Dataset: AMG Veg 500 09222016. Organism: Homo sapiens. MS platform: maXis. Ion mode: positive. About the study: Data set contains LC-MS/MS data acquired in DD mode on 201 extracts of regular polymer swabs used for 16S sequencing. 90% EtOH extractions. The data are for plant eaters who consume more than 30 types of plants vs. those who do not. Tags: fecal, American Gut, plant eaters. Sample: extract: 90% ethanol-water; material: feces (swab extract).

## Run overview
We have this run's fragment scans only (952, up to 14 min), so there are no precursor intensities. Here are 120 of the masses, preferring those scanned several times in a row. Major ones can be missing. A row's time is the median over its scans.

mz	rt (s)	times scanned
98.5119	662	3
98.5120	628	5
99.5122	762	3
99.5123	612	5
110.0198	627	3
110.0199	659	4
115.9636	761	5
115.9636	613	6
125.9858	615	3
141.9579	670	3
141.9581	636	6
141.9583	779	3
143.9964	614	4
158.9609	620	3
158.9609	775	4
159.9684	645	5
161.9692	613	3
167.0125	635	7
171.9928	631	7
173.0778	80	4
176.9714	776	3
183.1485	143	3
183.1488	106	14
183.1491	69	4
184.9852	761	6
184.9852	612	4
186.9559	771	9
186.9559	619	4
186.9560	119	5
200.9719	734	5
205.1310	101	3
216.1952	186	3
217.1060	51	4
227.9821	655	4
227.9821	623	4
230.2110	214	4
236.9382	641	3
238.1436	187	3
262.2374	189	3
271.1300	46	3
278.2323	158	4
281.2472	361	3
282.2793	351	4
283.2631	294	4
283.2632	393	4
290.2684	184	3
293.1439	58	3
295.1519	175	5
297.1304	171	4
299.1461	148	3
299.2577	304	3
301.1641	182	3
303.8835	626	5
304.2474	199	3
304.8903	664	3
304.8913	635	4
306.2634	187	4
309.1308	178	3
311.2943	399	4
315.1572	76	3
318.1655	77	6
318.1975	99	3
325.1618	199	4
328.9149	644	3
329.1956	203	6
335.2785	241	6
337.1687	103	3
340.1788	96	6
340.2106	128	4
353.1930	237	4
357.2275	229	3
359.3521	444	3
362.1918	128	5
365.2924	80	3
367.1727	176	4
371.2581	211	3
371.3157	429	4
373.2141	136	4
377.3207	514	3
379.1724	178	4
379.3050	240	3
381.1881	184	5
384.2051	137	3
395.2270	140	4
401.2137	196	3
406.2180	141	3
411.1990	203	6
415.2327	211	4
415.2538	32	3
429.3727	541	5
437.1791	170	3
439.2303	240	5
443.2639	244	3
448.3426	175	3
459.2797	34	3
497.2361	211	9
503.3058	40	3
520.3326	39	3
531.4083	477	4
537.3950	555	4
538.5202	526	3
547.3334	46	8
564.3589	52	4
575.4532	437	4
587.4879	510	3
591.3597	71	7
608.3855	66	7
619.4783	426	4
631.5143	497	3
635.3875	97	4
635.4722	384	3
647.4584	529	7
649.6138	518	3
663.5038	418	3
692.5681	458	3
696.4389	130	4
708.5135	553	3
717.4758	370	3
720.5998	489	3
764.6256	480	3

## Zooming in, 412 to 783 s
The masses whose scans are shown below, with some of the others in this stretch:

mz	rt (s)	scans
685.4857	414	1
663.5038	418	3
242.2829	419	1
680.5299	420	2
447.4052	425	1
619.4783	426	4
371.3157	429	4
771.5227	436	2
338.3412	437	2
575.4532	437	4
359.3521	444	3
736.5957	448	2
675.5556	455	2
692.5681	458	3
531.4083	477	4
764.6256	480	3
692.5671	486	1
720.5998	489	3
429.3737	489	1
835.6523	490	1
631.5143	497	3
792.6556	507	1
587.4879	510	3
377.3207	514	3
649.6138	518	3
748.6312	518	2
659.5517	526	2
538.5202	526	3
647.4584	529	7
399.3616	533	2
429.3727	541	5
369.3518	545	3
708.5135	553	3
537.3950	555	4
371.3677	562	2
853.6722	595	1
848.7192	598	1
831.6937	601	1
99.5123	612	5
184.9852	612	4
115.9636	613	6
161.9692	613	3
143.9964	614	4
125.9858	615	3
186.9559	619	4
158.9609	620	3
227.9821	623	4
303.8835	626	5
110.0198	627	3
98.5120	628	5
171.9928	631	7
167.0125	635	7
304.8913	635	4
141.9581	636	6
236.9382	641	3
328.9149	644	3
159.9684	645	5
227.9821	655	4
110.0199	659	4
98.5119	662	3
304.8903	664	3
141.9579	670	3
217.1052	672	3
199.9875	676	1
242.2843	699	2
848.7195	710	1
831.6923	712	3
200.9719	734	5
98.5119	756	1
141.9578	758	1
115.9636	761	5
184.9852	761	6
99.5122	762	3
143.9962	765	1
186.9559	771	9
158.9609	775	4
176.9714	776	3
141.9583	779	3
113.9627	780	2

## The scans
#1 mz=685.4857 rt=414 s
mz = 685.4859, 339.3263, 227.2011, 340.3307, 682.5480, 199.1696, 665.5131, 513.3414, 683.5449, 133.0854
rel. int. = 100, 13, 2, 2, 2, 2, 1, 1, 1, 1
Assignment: [M+Na]+ of C36H70O10; a weak lead is CCCCCCCCCCCC(=O)OCCOCCOCCOCCOCCOCCOCCOC(=O)CCCCCCCCC or something close to it. Estimated probability 0.64.
Assigned peaks: 199.1696: C12H23O2+; 227.2011: C14H27O2+; 339.3263: C22H43O2+; 513.3414: C26H50NaO8+; 685.4859: C36H70NaO10+ (precursor)

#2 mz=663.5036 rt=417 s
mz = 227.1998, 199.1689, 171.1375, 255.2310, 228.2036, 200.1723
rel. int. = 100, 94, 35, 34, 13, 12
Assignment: Elutes with scan 1, and the two masses fit one molecule, C36H70O10, as [M+Na]+ there and [M+H]+ here. So this ion is probably C36H71O10+.
Assigned peaks: 171.1375: C10H19O2+; 199.1689: C12H23O2+; 227.1998: C14H27O2+; 255.2310: C16H31O2+

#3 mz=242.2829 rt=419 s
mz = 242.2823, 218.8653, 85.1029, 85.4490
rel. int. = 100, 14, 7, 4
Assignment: Tentative composition C16H36N+. A better scan would help confirm this.

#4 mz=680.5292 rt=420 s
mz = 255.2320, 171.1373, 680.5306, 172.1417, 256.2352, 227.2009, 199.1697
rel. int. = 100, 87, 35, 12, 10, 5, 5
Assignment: C36H74NO10+; most likely C36H70O10 as [M+NH4]+. No structure assigned. Estimated probability 0.97.
Assigned peaks: 171.1373: C10H19O2+; 199.1697: C12H23O2+; 227.2009: C14H27O2+; 255.2320: C16H31O2+; 680.5306: C36H74NO10+ (precursor)
Chance of each structure for C36H70O10 [M+NH4]+: 0.20 CCCCCCCCCCCCCC(=O)OCCOCCOCCOCCOCCOCCOCCOC(=O)CCCCCCC (in silico); 0.80 other

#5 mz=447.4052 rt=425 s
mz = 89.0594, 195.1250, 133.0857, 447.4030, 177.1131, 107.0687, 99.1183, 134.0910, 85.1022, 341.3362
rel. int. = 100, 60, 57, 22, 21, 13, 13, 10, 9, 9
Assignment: C26H55O5+; most likely C26H54O5 as [M+H]+. No structure assigned. Estimated probability 0.92.
Chance of each structure for C26H54O5 [M+H]+: 0.49 2-[2-[2-(2-octadecoxyethoxy)ethoxy]ethoxy]ethanol, CCCCCCCCCCCCCCCCCCOCCOCCOCCOCCO; 0.51 other

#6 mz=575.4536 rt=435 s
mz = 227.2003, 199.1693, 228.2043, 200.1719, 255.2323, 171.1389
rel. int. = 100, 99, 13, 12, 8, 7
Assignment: Likely CCCCCCCCCCCC(=O)OCCOCCOCCOCCOCCOC(=O)CCCCCCCCC or a close isomer (C32H62O8, [M+H]+). Estimated probability 0.71. Likely class: Glycerolipids.
Assigned peaks: 199.1693: C12H23O2+; 227.2003: C14H27O2+; 255.2323: C16H31O2+

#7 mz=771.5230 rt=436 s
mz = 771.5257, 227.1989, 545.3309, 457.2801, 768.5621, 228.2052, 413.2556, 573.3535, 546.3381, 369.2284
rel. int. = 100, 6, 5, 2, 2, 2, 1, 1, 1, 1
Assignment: No confident formula. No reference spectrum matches.

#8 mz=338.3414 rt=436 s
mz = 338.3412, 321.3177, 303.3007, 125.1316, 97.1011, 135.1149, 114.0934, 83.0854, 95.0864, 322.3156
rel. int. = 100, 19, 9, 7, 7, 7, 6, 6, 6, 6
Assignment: Ion formula C22H44NO+; adduct and structure open.

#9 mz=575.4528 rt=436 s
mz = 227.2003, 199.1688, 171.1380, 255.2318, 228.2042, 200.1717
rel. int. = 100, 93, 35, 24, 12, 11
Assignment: Likely CCCCCCCCCCCC(=O)OCCOCCOCCOCCOCCOC(=O)CCCCCCCCC or a close isomer (C32H62O8, [M+H]+). Estimated probability 0.71.
Assigned peaks: 171.1380: C10H19O2+; 199.1688: C12H23O2+; 227.2003: C14H27O2+; 255.2318: C16H31O2+

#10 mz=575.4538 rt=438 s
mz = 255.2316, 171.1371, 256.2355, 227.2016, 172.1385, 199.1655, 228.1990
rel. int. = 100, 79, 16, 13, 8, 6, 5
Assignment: [M+H]+ of C32H62O8; a weak lead is CCCCCCCCCCCC(=O)OCCOCCOCCOCCOCCOC(=O)CCCCCCCCC or something close to it. A better scan would help confirm this. Estimated probability 0.64.
Assigned peaks: 171.1371: C10H19O2+; 255.2316: C16H31O2+

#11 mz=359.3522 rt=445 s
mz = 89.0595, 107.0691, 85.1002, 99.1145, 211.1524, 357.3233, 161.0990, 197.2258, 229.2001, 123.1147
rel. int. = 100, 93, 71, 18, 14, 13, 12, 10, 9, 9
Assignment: C22H47O3+; most likely C22H46O3 as [M+H]+. No structure assigned. A better scan would help confirm this. Estimated probability 0.92.
Assigned peaks: 85.1002: C6H13+; 107.0691: C4H11O3+; 197.2258: C14H29+
Chance of each structure for C22H46O3 [M+H]+: 0.37 2-(2-octadecoxyethoxy)ethanol, CCCCCCCCCCCCCCCCCCOCCOCCO; 0.03 2-[2-(16-methylheptadecoxy)ethoxy]ethanol, CC(C)CCCCCCCCCCCCCCCOCCOCCO; 0.60 other

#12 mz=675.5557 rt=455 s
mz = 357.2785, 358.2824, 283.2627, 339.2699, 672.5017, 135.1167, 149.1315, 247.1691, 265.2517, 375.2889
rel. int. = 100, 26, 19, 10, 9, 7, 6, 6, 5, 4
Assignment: C42H75O6+; most likely C42H74O6 as [M+H]+. No structure assigned. Estimated probability 0.89.
Assigned peaks: 135.1167: C10H15+; 149.1315: C11H17+; 247.1691: C16H23O2+; 265.2517: C18H33O+; 283.2627: C18H35O2+; 357.2785: C24H37O2+; 375.2889: C24H39O3+
Chance of each structure for C42H74O6 [M+H]+: 0.08 CCCCCCC(O)CCCCCCCCCCC(=O)OC1CCC2(C)C(CCC3C2CC(O)C2(C)C(C(C)CCC(=O)O)CCC32)C1 (in silico); 0.06 CCCCCCC(O)CCCCCCCCCCC(=O)OC1CCC2(C)C(C1)CC(O)C1C2CCC2(C)C(C(C)CCC(=O)O)CCC12 (in silico); 0.86 other

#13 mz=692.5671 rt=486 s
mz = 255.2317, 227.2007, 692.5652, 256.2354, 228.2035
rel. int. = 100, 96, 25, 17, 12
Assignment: C38H78NO9+; most likely C38H74O9 as [M+NH4]+. No structure assigned. Estimated probability 0.92.
Assigned peaks: 227.2007: C14H27O2+; 255.2317: C16H31O2+; 692.5652: C38H78NO9+ (precursor)
Chance of each structure for C38H74O9 [M+NH4]+: 0.22 CCCCCCCCCCCCCC(=O)OCCOCCOCCOCCOCCOCCOC(=O)CCCCCCCCCCC (in silico); 0.78 other

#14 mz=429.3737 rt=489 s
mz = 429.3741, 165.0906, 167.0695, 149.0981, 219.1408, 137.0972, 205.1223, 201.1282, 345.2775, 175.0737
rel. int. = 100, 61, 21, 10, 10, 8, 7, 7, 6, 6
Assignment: Ion formula C29H49O2+; adduct and structure open. Estimated probability 0.92.
Assigned peaks: 165.0906: C10H13O2+; 201.1282: C14H17O+; 205.1223: C13H17O2+; 345.2775: C23H37O2+ (loss of C6H12); 429.3741: C29H49O2+ (precursor)

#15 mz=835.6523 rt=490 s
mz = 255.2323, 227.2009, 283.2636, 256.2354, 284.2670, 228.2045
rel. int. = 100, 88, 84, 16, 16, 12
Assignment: [M+H]+ of C46H90O12; a weak lead is CCCCCCCCCCCCCCCC(=O)OCCOCCOCCOCCOCCOCCOCCOCCOCCOC(=O)CCCCCCCCCCC or something close to it. Another ion of the same compound would help confirm this. Estimated probability 0.51.
Assigned peaks: 227.2009: C14H27O2+; 255.2323: C16H31O2+; 283.2636: C18H35O2+

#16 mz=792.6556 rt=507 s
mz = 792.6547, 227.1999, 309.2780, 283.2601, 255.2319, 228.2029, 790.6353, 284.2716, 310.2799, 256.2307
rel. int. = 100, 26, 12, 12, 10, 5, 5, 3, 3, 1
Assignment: Tentative composition C44H90NO10+. Estimated probability 0.59.
Assigned peaks: 227.1999: C14H27O2+; 255.2319: C16H31O2+; 309.2780: C20H37O2+; 792.6547: C44H90NO10+ (precursor)
Chance of each structure for C44H86O10 [M+NH4]+: 0.44 CCCCCCCCCCCCCCCCCC(=O)OCCOCCOCCOCCOCCOCCOCCOC(=O)CCCCCCCCCCC; 0.56 other

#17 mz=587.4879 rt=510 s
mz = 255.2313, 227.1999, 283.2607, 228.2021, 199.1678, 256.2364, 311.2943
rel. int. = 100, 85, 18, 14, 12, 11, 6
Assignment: Tentative composition C34H67O7+. Estimated probability 0.90.
Assigned peaks: 199.1678: C12H23O2+; 227.1999: C14H27O2+; 255.2313: C16H31O2+; 311.2943: C20H39O2+

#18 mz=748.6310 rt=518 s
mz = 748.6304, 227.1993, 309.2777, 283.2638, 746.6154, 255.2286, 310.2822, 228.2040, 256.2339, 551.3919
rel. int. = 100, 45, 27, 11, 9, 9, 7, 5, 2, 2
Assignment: Likely CCCCCCCCCCCCCCCCCC(=O)OCCOCCOCCOCCOCCOCCOC(=O)CCCCCCCCCCC or a close isomer (C42H82O9, [M+NH4]+). Estimated probability 0.71.
Assigned peaks: 227.1993: C14H27O2+; 283.2638: C18H35O2+; 309.2777: C20H37O2+; 748.6304: C42H86NO9+ (precursor)

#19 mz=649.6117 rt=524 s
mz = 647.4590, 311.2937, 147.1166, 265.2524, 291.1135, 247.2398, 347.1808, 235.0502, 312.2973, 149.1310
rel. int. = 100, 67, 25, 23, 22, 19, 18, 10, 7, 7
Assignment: Tentative composition C42H81O4+.

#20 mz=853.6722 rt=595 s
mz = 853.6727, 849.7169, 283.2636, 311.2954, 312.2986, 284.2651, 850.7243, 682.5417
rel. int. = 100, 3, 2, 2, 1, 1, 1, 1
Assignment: Ion formula C48H94NaO10+; adduct and structure open. Another ion of the same compound would help confirm this.

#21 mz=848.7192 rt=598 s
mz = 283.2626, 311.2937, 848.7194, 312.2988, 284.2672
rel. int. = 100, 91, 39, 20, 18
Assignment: [M+NH4]+ of C48H94O10; a weak lead is CCCCCCCCCCCCCCCCCC(=O)OCCOCCOCCOCCOCCOCCOCCOC(=O)CCCCCCCCCCCCCCC or something close to it. Estimated probability 0.53.
Assigned peaks: 283.2626: C18H35O2+; 311.2937: C20H39O2+; 848.7194: C48H98NO10+ (precursor)
Chance of each structure for C48H94O10 [M+NH4]+: 0.44 CCCCCCCCCCCCCCCCCC(=O)OCCOCCOCCOCCOCCOCCOCCOC(=O)CCCCCCCCCCCCCCC; 0.56 other

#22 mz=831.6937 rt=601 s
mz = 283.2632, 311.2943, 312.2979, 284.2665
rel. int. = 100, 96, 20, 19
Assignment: Comes out with scan 21, and the two masses fit one molecule, C48H94O10, as [M+NH4]+ there and [M+H]+ here. So this ion is probably C48H95O10+.
Assigned peaks: 283.2632: C18H35O2+; 311.2943: C20H39O2+

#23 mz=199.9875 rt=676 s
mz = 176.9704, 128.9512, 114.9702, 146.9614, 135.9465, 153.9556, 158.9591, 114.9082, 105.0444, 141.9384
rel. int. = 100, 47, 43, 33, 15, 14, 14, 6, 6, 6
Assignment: Likely inorganic or metal-containing ion. Estimated probability 0.80.

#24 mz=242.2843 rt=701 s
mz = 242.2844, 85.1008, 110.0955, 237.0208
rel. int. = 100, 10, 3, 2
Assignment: Ion formula C16H36N+; adduct and structure open. Estimated probability 1.00.
Assigned peaks: 85.1008: C6H13+; 242.2844: C16H36N+ (precursor)

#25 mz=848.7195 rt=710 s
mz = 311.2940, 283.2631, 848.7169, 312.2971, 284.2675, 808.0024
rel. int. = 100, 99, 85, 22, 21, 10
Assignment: [M+NH4]+ of C48H94O10; a weak lead is CCCCCCCCCCCCCCCCCC(=O)OCCOCCOCCOCCOCCOCCOCCOC(=O)CCCCCCCCCCCCCCC or something close to it. Estimated probability 0.53.
Assigned peaks: 283.2631: C18H35O2+; 311.2940: C20H39O2+; 848.7169: C48H98NO10+ (precursor)
Chance of each structure for C48H94O10 [M+NH4]+: 0.49 CCCCCCCCCCCCCCCCCC(=O)OCCOCCOCCOCCOCCOCCOCCOC(=O)CCCCCCCCCCCCCCC; 0.51 other

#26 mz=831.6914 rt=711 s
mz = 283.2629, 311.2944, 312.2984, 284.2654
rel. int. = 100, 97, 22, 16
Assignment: Appears at about the same time as scan 25, and together they fit one molecule, C48H94O10, as [M+NH4]+ there and [M+H]+ here. That would make the ion C48H95O10+.
Assigned peaks: 283.2629: C18H35O2+; 311.2944: C20H39O2+

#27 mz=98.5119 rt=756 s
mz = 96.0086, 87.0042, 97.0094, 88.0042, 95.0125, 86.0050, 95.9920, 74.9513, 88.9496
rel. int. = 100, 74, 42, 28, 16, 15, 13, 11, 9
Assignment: No confident formula. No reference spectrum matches.

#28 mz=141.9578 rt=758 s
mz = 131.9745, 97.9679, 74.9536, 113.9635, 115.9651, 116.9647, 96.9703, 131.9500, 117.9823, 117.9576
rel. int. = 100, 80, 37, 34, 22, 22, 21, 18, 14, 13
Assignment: Likely inorganic or metal-containing ion. A better scan would help confirm this. Estimated probability 0.78.

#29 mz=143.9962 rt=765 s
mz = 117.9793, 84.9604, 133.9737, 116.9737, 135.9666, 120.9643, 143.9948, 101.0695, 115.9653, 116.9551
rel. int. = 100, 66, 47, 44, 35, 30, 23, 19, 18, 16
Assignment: Likely inorganic or metal-containing ion. Estimated probability 0.80.

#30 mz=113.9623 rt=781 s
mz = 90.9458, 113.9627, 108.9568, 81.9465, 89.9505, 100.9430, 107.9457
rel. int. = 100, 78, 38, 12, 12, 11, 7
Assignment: Likely inorganic or metal-containing ion. Estimated probability 0.80.

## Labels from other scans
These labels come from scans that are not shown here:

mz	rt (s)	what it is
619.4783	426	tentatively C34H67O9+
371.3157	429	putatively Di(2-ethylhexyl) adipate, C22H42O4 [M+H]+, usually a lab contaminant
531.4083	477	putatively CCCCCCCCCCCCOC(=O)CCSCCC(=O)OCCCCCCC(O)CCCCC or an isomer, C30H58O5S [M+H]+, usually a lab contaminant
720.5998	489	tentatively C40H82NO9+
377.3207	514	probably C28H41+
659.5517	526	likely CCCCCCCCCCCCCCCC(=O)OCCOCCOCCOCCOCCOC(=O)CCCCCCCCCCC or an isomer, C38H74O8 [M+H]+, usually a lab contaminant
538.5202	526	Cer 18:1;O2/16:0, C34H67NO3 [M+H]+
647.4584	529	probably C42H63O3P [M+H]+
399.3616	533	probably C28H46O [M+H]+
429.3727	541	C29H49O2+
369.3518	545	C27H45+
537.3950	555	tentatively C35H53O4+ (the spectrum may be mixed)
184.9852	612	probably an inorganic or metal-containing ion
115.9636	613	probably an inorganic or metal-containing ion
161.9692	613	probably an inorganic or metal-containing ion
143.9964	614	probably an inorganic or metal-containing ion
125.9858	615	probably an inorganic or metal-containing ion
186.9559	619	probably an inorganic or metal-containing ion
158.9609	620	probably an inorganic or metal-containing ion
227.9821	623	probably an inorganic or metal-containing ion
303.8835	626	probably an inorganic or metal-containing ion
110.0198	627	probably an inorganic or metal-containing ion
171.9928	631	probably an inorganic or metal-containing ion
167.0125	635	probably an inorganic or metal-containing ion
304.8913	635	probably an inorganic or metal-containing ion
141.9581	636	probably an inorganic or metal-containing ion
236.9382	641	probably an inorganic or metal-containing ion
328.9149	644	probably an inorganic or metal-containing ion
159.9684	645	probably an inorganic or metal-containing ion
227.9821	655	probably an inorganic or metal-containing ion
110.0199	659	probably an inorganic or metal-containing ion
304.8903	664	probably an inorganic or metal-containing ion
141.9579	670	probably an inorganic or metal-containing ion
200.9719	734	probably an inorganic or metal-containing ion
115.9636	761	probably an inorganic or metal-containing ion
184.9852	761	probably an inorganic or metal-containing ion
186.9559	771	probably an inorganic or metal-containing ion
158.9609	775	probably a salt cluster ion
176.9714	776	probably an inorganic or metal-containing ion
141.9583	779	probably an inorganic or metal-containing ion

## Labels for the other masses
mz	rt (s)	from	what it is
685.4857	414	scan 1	tentatively CCCCCCCCCCCC(=O)OCCOCCOCCOCCOCCOCCOCCOC(=O)CCCCCCCCC or an isomer, C36H70O10 [M+Na]+, usually a lab contaminant
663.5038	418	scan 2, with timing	probably [M+H]+ of the molecule that gives 685.4857 (C36H70O10), usually a lab contaminant
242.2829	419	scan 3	tentatively C16H36N+
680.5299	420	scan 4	probably C36H70O10 [M+NH4]+
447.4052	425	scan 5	probably C26H54O5 [M+H]+
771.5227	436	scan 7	unassigned
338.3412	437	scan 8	probably C22H44NO+
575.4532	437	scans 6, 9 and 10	likely CCCCCCCCCCCC(=O)OCCOCCOCCOCCOCCOC(=O)CCCCCCCCC or an isomer, C32H62O8 [M+H]+, usually a lab contaminant
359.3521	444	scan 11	probably C22H46O3 [M+H]+
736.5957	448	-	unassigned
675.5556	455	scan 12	probably C42H74O6 [M+H]+
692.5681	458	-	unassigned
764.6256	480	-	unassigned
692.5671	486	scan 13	probably C38H74O9 [M+NH4]+
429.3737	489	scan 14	C29H49O2+
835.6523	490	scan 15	tentatively CCCCCCCCCCCCCCCC(=O)OCCOCCOCCOCCOCCOCCOCCOCCOCCOC(=O)CCCCCCCCCCC or an isomer, C46H90O12 [M+H]+, usually a lab contaminant
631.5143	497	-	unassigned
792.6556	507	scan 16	tentatively C44H90NO10+
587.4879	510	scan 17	tentatively C34H67O7+
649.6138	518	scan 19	tentatively C42H81O4+
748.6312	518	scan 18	likely CCCCCCCCCCCCCCCCCC(=O)OCCOCCOCCOCCOCCOCCOC(=O)CCCCCCCCCCC or an isomer, C42H82O9 [M+NH4]+, usually a lab contaminant
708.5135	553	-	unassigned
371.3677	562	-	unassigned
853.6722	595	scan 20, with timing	probably [M+Na]+ of the molecule that gives 848.7192 (C48H94O10), usually a lab contaminant
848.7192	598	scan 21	tentatively CCCCCCCCCCCCCCCCCC(=O)OCCOCCOCCOCCOCCOCCOCCOC(=O)CCCCCCCCCCCCCCC or an isomer, C48H94O10 [M+NH4]+, usually a lab contaminant
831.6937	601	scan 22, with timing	probably [M+H]+ of the molecule that gives 848.7192 (C48H94O10), usually a lab contaminant
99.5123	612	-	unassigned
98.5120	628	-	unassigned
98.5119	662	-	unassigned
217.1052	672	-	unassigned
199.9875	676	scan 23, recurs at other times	probably an inorganic or metal-containing ion (perhaps background, or a peak's tail)
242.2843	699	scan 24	C16H36N+
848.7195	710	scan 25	tentatively CCCCCCCCCCCCCCCCCC(=O)OCCOCCOCCOCCOCCOCCOCCOC(=O)CCCCCCCCCCCCCCC or an isomer, C48H94O10 [M+NH4]+, usually a lab contaminant
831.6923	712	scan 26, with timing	probably [M+H]+ of the molecule that gives 848.7195 (C48H94O10), usually a lab contaminant
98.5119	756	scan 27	unassigned
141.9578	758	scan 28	probably an inorganic or metal-containing ion
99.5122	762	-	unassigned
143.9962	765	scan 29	probably an inorganic or metal-containing ion
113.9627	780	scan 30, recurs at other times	probably an inorganic or metal-containing ion (perhaps background, or a peak's tail)

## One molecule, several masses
- At 414 s, 2 masses probably come from one molecule, tentatively CCCCCCCCCCCC(=O)OCCOCCOCCOCCOCCOCCOCCOC(=O)CCCCCCCCC or an isomer (C36H70O10), usually a lab contaminant: 685.4857 [M+Na]+ and 663.5038 [M+H]+.
- At 598 s, 3 masses probably come from one molecule, tentatively CCCCCCCCCCCCCCCCCC(=O)OCCOCCOCCOCCOCCOCCOCCOC(=O)CCCCCCCCCCCCCCC or an isomer (C48H94O10), usually a lab contaminant: 848.7192 [M+NH4]+, 831.6937 [M+H]+ and 853.6722 [M+Na]+.
- At 710 s, 2 masses probably come from one molecule, tentatively CCCCCCCCCCCCCCCCCC(=O)OCCOCCOCCOCCOCCOCCOCCOC(=O)CCCCCCCCCCCCCCC or an isomer (C48H94O10), usually a lab contaminant: 848.7195 [M+NH4]+ and 831.6923 [M+H]+.